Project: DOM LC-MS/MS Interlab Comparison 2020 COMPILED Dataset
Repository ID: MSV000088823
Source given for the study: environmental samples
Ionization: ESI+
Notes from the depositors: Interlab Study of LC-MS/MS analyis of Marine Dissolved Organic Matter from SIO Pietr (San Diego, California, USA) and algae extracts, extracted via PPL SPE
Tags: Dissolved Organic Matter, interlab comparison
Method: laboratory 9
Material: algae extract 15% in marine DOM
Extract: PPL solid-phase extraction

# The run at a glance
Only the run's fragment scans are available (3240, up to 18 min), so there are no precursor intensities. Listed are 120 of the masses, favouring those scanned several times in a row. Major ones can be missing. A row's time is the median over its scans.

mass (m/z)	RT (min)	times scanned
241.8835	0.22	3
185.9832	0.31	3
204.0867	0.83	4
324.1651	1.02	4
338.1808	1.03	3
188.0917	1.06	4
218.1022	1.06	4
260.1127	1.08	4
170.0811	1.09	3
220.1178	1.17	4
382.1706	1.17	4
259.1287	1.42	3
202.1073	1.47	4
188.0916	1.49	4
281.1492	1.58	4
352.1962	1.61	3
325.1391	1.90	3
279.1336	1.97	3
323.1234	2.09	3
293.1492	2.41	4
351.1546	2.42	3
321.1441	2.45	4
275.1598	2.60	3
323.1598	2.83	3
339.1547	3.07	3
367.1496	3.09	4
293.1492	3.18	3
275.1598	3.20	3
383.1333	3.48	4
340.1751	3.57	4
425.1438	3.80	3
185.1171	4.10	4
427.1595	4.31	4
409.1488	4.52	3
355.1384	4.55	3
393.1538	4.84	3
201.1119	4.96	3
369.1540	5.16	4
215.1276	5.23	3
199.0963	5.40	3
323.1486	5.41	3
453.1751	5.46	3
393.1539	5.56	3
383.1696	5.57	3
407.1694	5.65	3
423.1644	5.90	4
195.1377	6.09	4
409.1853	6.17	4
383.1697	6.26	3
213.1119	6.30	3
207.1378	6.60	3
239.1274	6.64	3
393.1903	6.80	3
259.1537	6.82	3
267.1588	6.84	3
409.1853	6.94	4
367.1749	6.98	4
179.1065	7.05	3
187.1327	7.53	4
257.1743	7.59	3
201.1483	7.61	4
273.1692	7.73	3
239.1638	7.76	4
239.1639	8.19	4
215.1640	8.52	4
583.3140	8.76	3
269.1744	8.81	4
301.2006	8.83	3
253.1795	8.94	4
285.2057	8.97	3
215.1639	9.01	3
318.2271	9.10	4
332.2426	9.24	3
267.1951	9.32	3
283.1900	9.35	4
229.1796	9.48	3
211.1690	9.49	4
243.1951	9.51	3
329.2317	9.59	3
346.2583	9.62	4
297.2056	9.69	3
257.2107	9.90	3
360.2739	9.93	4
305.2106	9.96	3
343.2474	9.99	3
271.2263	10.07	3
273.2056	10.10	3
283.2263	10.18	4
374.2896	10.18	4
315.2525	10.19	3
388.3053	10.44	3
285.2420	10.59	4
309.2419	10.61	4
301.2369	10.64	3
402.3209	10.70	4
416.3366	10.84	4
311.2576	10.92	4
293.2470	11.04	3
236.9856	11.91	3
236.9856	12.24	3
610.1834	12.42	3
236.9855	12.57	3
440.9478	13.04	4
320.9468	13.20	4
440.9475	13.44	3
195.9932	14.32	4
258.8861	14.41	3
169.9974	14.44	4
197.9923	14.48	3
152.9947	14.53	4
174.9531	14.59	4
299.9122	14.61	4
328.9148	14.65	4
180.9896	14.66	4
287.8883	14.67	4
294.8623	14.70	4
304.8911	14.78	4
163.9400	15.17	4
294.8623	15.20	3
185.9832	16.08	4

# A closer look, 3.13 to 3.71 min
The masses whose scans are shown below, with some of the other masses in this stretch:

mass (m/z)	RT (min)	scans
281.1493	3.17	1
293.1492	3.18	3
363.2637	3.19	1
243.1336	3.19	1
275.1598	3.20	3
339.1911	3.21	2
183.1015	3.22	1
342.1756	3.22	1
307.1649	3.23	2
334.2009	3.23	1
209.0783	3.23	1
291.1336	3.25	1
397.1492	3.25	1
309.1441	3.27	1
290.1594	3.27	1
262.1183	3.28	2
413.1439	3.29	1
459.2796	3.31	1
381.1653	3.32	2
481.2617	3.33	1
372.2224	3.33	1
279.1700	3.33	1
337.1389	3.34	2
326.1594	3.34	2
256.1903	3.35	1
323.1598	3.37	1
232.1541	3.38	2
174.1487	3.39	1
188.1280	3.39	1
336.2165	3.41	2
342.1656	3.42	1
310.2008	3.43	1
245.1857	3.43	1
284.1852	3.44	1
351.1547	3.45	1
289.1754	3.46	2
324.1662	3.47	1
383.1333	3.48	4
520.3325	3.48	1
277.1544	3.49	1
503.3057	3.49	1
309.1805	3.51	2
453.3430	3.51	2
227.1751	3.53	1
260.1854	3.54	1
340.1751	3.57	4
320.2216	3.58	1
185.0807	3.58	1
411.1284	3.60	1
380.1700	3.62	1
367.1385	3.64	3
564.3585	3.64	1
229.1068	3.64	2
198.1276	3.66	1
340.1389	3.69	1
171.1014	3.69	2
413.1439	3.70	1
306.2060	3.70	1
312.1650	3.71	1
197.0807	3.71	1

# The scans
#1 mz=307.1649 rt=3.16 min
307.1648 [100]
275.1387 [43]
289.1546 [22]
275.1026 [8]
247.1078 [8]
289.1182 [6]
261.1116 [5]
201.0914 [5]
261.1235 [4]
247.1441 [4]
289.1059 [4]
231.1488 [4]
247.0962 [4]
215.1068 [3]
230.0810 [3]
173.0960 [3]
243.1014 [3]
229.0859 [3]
C16H23N2O4+; most likely C16H22N2O4 as [M+H]+. No structure assigned.
Assigned peaks:
173.0960 = C12H13O+
201.0914 = C13H13O2+
215.1068 = C14H15O2+ (loss of C2H8N2O2)
229.0859 = C14H13O3+
230.0810 = C13H12NO3+
231.1488 = C14H19N2O+ (loss of C2H4O3)
243.1014 = C15H15O3+
247.0962 = C14H15O4+ (loss of C2H8N2)
247.1078 = C13H15N2O3+ (loss of C3H8O)
247.1441 = C14H19N2O2+ (loss of C2H4O2)
261.1235 = C14H17N2O3+ (loss of C2H6O)
275.1387 = C15H19N2O3+ (loss of CH4O)
289.1546 = C16H21N2O3+ (loss of H2O)
307.1648 = C16H23N2O4+ (precursor)

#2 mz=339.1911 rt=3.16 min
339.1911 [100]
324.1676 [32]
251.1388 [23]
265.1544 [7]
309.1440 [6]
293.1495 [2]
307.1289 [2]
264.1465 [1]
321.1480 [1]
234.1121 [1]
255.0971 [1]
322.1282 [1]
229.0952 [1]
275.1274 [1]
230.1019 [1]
Tentative composition C17H27N2O5+.

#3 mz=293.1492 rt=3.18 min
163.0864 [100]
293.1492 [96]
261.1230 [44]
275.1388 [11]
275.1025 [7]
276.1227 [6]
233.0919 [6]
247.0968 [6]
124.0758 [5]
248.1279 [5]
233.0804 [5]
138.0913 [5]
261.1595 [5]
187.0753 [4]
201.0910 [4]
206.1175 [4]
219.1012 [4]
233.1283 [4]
C15H21N2O4+; most likely C15H20N2O4 as [M+H]+. No structure assigned.
Assigned peaks:
124.0758 = C7H10NO+
138.0913 = C8H12NO+
163.0864 = C9H11N2O+
187.0753 = C12H11O2+
201.0910 = C13H13O2+ (loss of C2H8N2O2)
206.1175 = C12H16NO2+ (loss of C3H5NO2)
219.1012 = C13H15O3+ (loss of C2H6N2O)
233.0804 = C13H13O4+ (loss of C2H8N2)
233.0919 = C12H13N2O3+ (loss of C3H8O)
233.1283 = C13H17N2O2+ (loss of C2H4O2)
247.0968 = C14H15O4+ (loss of CH6N2)
248.1279 = C14H18NO3+ (loss of CH3NO)
261.1230 = C14H17N2O3+ (loss of CH4O)
275.1388 = C15H19N2O3+ (loss of H2O)
276.1227 = C15H18NO4+ (loss of NH3)
293.1492 = C15H21N2O4+ (precursor)

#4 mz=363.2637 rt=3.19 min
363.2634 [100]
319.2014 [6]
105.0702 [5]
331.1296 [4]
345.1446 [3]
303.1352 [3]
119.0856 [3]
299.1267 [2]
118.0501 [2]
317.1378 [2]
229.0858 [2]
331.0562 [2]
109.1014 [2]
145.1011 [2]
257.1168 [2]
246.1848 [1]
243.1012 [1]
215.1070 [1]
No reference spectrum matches. No formula scored well. By mass alone: 145.1011 C11H13+, 119.0856 C9H11+, 118.0501 C4H8NO3+, 109.1014 C8H13+, 105.0702 C8H9+.

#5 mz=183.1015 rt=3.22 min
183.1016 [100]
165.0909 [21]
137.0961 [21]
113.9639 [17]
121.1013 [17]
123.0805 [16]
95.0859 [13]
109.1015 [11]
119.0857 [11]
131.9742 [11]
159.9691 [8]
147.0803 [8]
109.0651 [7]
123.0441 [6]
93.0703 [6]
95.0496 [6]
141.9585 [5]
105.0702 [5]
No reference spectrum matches. No formula scored well. Neutral losses: H2O to 165.0909, CH2O2 to 137.0961, C2H4O2 to 123.0805, C2H2O3 to 109.1015. By mass alone: 137.0961 C9H13O+, 123.0805 C8H11O+, 123.0441 C7H7O2+, 121.1013 C9H13+, 119.0857 C9H11+, 109.1015 C8H13+, 109.0651 C7H9O+, 105.0702 C8H9+, 95.0859 C7H11+, 95.0496 C6H7O+, 93.0703 C7H9+.

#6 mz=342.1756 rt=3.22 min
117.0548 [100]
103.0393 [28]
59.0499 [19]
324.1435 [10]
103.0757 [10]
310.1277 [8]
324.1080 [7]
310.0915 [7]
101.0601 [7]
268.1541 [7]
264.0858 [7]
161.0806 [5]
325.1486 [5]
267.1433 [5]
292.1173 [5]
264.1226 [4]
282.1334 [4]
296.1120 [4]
Tentatively COC(=O)COCCOCCOCCOCCOCC(=O)O (C13H24O9, [M+NH4]+). Class: Carboxylic acids and derivatives. A better scan would help confirm this.
Assigned peaks:
59.0499 = C3H7O+
101.0601 = C5H9O2+
103.0393 = C4H7O3+
103.0757 = C5H11O2+
117.0548 = C5H9O3+
161.0806 = C7H13O4+
Chance of each structure for C13H24O9 [M+NH4]+:
COC(=O)COCCOCCOCCOCCOCC(=O)O (0.54)
not listed (0.46)

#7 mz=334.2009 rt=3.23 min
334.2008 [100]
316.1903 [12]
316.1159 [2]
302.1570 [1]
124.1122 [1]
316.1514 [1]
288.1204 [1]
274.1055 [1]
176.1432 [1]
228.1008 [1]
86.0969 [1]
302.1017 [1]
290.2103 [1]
C19H28NO4+; most likely C19H27NO4 as [M+H]+. No structure assigned.

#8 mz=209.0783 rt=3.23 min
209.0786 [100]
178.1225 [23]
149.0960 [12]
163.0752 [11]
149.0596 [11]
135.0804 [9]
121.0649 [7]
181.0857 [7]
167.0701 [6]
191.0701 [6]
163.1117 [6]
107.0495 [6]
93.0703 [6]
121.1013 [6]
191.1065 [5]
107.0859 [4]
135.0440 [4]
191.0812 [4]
Tentative composition C9H14NaO4+.

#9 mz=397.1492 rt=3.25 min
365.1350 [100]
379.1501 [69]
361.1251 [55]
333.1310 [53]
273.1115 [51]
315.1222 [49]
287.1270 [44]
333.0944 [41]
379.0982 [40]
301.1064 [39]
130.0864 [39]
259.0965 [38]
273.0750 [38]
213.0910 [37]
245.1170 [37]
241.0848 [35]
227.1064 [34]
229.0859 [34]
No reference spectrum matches. No formula scored well. By mass alone: 130.0864 C6H12NO2+.

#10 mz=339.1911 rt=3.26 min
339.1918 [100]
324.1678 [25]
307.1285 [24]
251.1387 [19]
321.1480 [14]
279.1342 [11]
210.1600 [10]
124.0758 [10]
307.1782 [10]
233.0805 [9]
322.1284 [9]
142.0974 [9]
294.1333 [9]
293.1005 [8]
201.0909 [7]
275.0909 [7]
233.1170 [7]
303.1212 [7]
Tentative composition C17H27N2O5+. A better scan would help confirm this.

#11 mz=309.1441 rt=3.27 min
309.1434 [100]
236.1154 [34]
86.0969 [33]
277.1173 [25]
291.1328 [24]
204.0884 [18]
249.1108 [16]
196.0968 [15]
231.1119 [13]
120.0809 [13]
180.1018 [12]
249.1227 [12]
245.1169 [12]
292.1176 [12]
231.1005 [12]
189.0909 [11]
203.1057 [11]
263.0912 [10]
C15H21N2O5+; most likely C15H20N2O5 as [M+H]+. No structure assigned.

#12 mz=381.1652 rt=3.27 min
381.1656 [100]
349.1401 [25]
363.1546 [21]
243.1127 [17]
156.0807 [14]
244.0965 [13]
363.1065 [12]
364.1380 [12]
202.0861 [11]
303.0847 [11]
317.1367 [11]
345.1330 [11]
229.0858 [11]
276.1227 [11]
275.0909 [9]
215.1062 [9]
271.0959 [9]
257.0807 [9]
Tentative composition C18H25N2O7+.
Assigned peaks:
156.0807 = C11H10N+
202.0861 = C12H12NO2+
215.1062 = C14H15O2+
229.0858 = C14H13O3+
243.1127 = C14H15N2O2+
244.0965 = C14H14NO3+
257.0807 = C15H13O4+
276.1227 = C15H18NO4+
349.1401 = C17H21N2O6+ (loss of CH4O)
381.1656 = C18H25N2O7+ (precursor)

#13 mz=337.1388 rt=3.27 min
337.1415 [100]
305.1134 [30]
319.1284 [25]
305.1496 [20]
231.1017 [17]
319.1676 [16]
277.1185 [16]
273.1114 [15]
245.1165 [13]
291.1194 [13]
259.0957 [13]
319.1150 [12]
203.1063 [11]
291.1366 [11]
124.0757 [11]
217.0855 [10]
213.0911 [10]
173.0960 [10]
Tentative composition C16H21N2O6+.
Assigned peaks:
124.0757 = C7H10NO+
173.0960 = C12H13O+
203.1063 = C13H15O2+
213.0911 = C14H13O2+
217.0855 = C13H13O3+
231.1017 = C14H15O3+
277.1185 = C14H17N2O4+ (loss of C2H4O2)
305.1134 = C15H17N2O5+ (loss of CH4O)
337.1415 = C16H21N2O6+ (precursor)

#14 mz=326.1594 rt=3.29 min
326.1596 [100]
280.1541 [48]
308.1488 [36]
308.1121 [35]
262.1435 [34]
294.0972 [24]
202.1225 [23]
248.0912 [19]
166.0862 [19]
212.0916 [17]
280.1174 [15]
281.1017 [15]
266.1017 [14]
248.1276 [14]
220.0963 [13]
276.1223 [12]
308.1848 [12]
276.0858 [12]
C16H24NO6+; most likely C16H23NO6 as [M+H]+. No structure assigned. Class: Carboxylic acids and derivatives. A better scan would help confirm this.
Assigned peaks:
166.0862 = C9H12NO2+
202.1225 = C13H16NO+
212.0916 = C10H14NO4+
262.1435 = C15H20NO3+ (loss of CH2O2 + H2O)
280.1541 = C15H22NO4+ (loss of CH2O2)
281.1017 = C14H17O6+ (loss of C2H7N)
326.1596 = C16H24NO6+ (precursor)

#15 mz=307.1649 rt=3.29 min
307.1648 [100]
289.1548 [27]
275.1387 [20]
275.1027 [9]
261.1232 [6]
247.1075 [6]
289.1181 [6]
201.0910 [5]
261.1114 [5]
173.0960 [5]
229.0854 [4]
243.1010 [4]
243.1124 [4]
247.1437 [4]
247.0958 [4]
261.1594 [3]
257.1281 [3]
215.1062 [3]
C16H23N2O4+; most likely C16H22N2O4 as [M+H]+. No structure assigned.
Assigned peaks:
173.0960 = C12H13O+
201.0910 = C13H13O2+
215.1062 = C14H15O2+ (loss of C2H8N2O2)
229.0854 = C14H13O3+
243.1124 = C14H15N2O2+
247.1075 = C13H15N2O3+ (loss of C3H8O)
247.1437 = C14H19N2O2+ (loss of C2H4O2)
257.1281 = C15H17N2O2+
261.1232 = C14H17N2O3+ (loss of C2H6O)
261.1594 = C15H21N2O2+ (loss of CH2O2)
275.1387 = C15H19N2O3+ (loss of CH4O)
289.1548 = C16H21N2O3+ (loss of H2O)
307.1648 = C16H23N2O4+ (precursor)

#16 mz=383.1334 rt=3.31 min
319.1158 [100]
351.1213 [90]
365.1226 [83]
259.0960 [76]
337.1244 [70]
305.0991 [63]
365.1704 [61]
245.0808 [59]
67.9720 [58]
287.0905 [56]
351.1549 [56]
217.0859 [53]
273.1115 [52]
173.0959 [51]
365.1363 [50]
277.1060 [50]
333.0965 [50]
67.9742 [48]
C18H23O9+; most likely C18H22O9 as [M+H]+. No structure assigned.

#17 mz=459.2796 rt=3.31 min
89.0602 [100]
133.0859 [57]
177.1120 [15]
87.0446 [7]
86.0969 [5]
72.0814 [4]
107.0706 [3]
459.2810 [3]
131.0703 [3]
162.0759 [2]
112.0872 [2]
[M+H]+ of C20H42O11; probably decaethylene glycol, OCCOCCOCCOCCOCCOCCOCCOCCOCCOCCO or a near isomer. Class: Organooxygen compounds.
Assigned peaks:
87.0446 = C4H7O2+
89.0602 = C4H9O2+
133.0859 = C6H13O3+
177.1120 = C8H17O4+
459.2810 = C20H43O11+ (precursor)
Chance of each structure for C20H42O11 [M+H]+:
decaethylene glycol, OCCOCCOCCOCCOCCOCCOCCOCCOCCOCCO (0.45)
not listed (0.55)

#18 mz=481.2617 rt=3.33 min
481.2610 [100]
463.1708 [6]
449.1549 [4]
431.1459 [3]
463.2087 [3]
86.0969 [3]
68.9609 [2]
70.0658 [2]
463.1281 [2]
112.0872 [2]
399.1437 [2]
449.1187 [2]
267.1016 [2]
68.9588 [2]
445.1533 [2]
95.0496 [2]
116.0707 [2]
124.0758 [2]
Elutes with scan 17, and together they fit one molecule, C20H42O11, as [M+H]+ there and [M+Na]+ here. Going by this scan only: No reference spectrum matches. No formula scored well. By mass alone: 124.0758 C7H10NO+, 116.0707 C5H10NO2+, 112.0872 C5H10N3+, 95.0496 C6H7O+, 86.0969 C5H12N+. Often a marker: 86.0969 (leucine or isoleucine immonium); isomers are possible.

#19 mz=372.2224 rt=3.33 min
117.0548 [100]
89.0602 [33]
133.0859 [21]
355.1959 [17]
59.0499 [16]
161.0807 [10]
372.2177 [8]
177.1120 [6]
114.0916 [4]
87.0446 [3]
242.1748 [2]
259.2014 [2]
Likely COC(=O)COCCOCCOCCOCCOCCOCCO (C15H30O9, [M+NH4]+). Class: Carboxylic acids and derivatives.
Assigned peaks:
59.0499 = C3H7O+
89.0602 = C4H9O2+
117.0548 = C5H9O3+
133.0859 = C6H13O3+
161.0807 = C7H13O4+
177.1120 = C8H17O4+
Chance of each structure for C15H30O9 [M+NH4]+:
COC(=O)COCCOCCOCCOCCOCCOCCO (0.73)
O=C(O)CCOCCOCCOCCOCCOCCOCCO (0.05)
not listed (0.22)

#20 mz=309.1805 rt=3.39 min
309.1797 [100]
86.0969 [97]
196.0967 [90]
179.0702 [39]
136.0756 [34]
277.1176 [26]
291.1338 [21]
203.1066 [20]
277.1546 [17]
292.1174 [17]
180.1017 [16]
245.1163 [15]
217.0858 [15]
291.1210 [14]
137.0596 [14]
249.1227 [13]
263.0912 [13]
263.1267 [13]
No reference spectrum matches. Ranked ion formulas (unconfirmed): C16H25N2O4+, score 0.42. Neutral losses: CH4O to 277.1546. By mass alone: 136.0756 C8H10NO+, 86.0969 C5H12N+. Often a marker: 136.0756 (tyrosine immonium), 86.0969 (leucine or isoleucine immonium); isomers are possible.

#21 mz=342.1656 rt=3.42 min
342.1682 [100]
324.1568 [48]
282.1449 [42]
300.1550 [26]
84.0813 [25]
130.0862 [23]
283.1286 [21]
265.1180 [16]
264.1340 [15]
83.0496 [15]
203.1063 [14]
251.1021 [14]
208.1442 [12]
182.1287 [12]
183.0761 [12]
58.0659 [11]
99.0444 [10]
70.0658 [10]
C15H24N3O6+; most likely C15H23N3O6 as [M+H]+. No structure assigned. Class: Carboxylic acids and derivatives.
Assigned peaks:
58.0659 = C3H8N+
70.0658 = C4H8N+
83.0496 = C5H7O+
84.0813 = C5H10N+
99.0444 = C5H7O2+
130.0862 = C6H12NO2+
182.1287 = C9H16N3O+
183.0761 = C8H11N2O3+
203.1063 = C13H15O2+
208.1442 = C11H18N3O+
264.1340 = C13H18N3O3+ (loss of C2H6O3)
265.1180 = C13H17N2O4+ (loss of C2H7NO2)
282.1449 = C13H20N3O4+ (loss of C2H4O2)
283.1286 = C13H19N2O5+ (loss of C2H5NO)
324.1568 = C15H22N3O5+ (loss of H2O)
342.1682 = C15H24N3O6+ (precursor)

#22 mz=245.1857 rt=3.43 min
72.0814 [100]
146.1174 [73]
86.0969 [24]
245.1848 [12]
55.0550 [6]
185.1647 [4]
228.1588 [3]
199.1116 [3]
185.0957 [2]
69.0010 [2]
C12H25N2O3+; most likely C12H24N2O3 as [M+H]+. No structure assigned. Class: Carboxylic acids and derivatives.
Assigned peaks:
55.0550 = C4H7+
72.0814 = C4H10N+
86.0969 = C5H12N+
146.1174 = C7H16NO2+ (loss of C5H9NO)
185.1647 = C10H21N2O+ (loss of C2H4O2)
245.1848 = C12H25N2O3+ (precursor)

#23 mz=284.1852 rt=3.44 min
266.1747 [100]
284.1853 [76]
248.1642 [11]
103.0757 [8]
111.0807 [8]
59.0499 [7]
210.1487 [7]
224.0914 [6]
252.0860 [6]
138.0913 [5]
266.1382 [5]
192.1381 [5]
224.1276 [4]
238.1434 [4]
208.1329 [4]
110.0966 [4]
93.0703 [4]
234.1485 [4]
Ion formula C15H26NO4+; adduct and structure open.
Assigned peaks:
59.0499 = C3H7O+
103.0757 = C5H11O2+
110.0966 = C7H12N+
111.0807 = C7H11O+
138.0913 = C8H12NO+
192.1381 = C12H18NO+ (loss of C3H8O3)
208.1329 = C12H18NO2+ (loss of C3H8O2)
210.1487 = C12H20NO2+ (loss of C3H6O2)
224.1276 = C12H18NO3+ (loss of C3H8O)
238.1434 = C13H20NO3+ (loss of C2H6O)
248.1642 = C15H22NO2+ (loss of 2 H2O)
266.1747 = C15H24NO3+ (loss of H2O)
284.1853 = C15H26NO4+ (precursor)

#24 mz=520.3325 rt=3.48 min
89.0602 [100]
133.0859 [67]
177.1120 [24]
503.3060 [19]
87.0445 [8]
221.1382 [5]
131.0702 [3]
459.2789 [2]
C22H46O12, seen as [M+NH4]+. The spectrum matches undecaethylene glycol, OCCOCCOCCOCCOCCOCCOCCOCCOCCOCCOCCO (MSI level 2). Belongs to Organic oxygen compounds > Organooxygen compounds.
Assigned peaks:
87.0445 = C4H7O2+
89.0602 = C4H9O2+
131.0702 = C6H11O3+
133.0859 = C6H13O3+
177.1120 = C8H17O4+
221.1382 = C10H21O5+
503.3060 = C22H47O12+ (loss of NH3)

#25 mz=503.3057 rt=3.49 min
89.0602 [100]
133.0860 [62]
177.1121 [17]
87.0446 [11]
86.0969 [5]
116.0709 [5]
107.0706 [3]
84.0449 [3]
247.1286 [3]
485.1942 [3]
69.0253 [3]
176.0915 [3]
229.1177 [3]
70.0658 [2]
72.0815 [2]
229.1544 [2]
Elutes with scan 24, and together they fit one molecule, C22H46O12, as [M+NH4]+ there and [M+H]+ here. Level 3: C22H46O12 | [M+H]+ | undecaethylene glycol or isomer | OCCOCCOCCOCCOCCOCCOCCOCCOCCOCCOCCO. Belongs to Organic oxygen compounds / Organooxygen compounds.
Assigned peaks:
87.0446 = C4H7O2+
89.0602 = C4H9O2+
107.0706 = C4H11O3+
133.0860 = C6H13O3+
177.1121 = C8H17O4+

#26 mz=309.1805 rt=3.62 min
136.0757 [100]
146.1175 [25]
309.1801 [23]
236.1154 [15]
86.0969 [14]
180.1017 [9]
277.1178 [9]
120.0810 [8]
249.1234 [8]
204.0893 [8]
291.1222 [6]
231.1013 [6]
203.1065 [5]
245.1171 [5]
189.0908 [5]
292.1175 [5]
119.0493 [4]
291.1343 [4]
Tentative composition C16H25N2O4+. Another ion of the same compound would help confirm this.
Assigned peaks:
86.0969 = C5H12N+
119.0493 = C8H7O+
120.0810 = C8H10N+
136.0757 = C8H10NO+
146.1175 = C7H16NO2+
180.1017 = C10H14NO2+
189.0908 = C12H13O2+
203.1065 = C13H15O2+
231.1013 = C14H15O3+
236.1154 = C12H16N2O3+•
245.1171 = C15H17O3+
249.1234 = C13H17N2O3+ (loss of C3H8O)
309.1801 = C16H25N2O4+ (precursor)

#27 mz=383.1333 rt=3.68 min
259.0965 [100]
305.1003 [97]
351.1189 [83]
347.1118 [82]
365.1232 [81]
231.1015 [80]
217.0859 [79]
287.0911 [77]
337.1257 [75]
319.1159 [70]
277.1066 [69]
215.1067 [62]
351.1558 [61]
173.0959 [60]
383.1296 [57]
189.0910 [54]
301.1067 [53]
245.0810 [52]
C18H23O9+; most likely C18H22O9 as [M+H]+. No structure assigned.
Assigned peaks:
173.0959 = C12H13O+
189.0910 = C12H13O2+
215.1067 = C14H15O2+
217.0859 = C13H13O3+
231.1015 = C14H15O3+
245.0810 = C14H13O4+
259.0965 = C15H15O4+
287.0911 = C16H15O5+
301.1067 = C17H17O5+
365.1232 = C18H21O8+ (loss of H2O)

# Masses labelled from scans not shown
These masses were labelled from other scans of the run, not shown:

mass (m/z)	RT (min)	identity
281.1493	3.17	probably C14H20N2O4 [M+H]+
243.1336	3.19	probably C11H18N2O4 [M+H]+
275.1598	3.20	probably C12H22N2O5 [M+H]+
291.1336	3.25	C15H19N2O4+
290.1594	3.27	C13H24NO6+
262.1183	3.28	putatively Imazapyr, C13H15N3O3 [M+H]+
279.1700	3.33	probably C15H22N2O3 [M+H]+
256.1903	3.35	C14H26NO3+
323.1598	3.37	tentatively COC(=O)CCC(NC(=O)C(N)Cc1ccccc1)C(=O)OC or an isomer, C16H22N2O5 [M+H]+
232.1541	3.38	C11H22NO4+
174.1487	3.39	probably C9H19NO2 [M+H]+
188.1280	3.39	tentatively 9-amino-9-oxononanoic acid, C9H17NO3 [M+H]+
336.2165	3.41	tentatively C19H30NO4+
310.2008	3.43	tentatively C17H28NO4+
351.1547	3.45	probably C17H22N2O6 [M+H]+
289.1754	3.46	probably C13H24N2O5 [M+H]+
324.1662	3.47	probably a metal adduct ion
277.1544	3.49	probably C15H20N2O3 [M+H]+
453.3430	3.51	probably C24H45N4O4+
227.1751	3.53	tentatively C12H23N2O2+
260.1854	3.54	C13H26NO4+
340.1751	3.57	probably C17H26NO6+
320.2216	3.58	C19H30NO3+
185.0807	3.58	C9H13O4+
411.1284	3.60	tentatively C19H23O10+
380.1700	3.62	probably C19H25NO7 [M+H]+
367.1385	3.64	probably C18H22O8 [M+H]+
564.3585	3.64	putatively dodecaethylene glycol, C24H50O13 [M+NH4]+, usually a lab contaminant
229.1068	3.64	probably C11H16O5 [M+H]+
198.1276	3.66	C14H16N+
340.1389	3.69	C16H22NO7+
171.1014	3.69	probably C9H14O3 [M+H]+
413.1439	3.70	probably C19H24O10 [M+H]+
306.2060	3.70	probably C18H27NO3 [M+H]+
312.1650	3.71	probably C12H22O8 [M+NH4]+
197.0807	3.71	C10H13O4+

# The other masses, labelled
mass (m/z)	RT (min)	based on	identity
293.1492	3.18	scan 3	probably C15H20N2O4 [M+H]+
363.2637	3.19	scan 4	unassigned
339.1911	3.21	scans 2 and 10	tentatively C17H27N2O5+
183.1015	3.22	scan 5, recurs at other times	unassigned (perhaps background, or a peak's tail)
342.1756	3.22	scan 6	tentatively COC(=O)COCCOCCOCCOCCOCC(=O)O, C13H24O9 [M+NH4]+, usually a lab contaminant
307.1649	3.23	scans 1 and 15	probably C16H22N2O4 [M+H]+
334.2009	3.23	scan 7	probably C19H27NO4 [M+H]+
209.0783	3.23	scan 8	tentatively C9H14NaO4+
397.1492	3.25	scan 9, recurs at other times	unassigned (perhaps background, or a peak's tail)
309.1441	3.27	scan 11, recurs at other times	probably C15H20N2O5 [M+H]+ (perhaps background, or a peak's tail)
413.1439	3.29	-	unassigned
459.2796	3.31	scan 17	likely decaethylene glycol or an isomer, C20H42O11 [M+H]+, usually a lab contaminant
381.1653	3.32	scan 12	tentatively C18H25N2O7+
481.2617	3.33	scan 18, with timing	probably [M+Na]+ of the molecule that gives 459.2796 (likely decaethylene glycol or an isomer), usually a lab contaminant
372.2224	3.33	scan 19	likely COC(=O)COCCOCCOCCOCCOCCOCCO, C15H30O9 [M+NH4]+, usually a lab contaminant
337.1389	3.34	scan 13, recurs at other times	tentatively C16H21N2O6+ (perhaps background, or a peak's tail)
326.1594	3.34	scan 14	probably C16H23NO6 [M+H]+
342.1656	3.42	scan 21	probably C15H23N3O6 [M+H]+
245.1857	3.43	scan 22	probably C12H24N2O3 [M+H]+
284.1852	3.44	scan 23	C15H26NO4+
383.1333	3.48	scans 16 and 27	probably C18H22O9 [M+H]+
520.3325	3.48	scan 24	putatively undecaethylene glycol, C22H46O12 [M+NH4]+, usually a lab contaminant
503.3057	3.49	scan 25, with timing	probably [M+H]+ of the molecule that gives 520.3325 (putatively undecaethylene glycol), usually a lab contaminant
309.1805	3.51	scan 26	tentatively C16H25N2O4+

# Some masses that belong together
- At 3.31 min, 2 masses probably come from one molecule, likely decaethylene glycol or an isomer (C20H42O11), usually a lab contaminant: 459.2796 [M+H]+ and 481.2617 [M+Na]+.
- At 3.48 min, 2 masses probably come from one molecule, putatively undecaethylene glycol (C22H46O12), usually a lab contaminant: 520.3325 [M+NH4]+ and 503.3057 [M+H]+.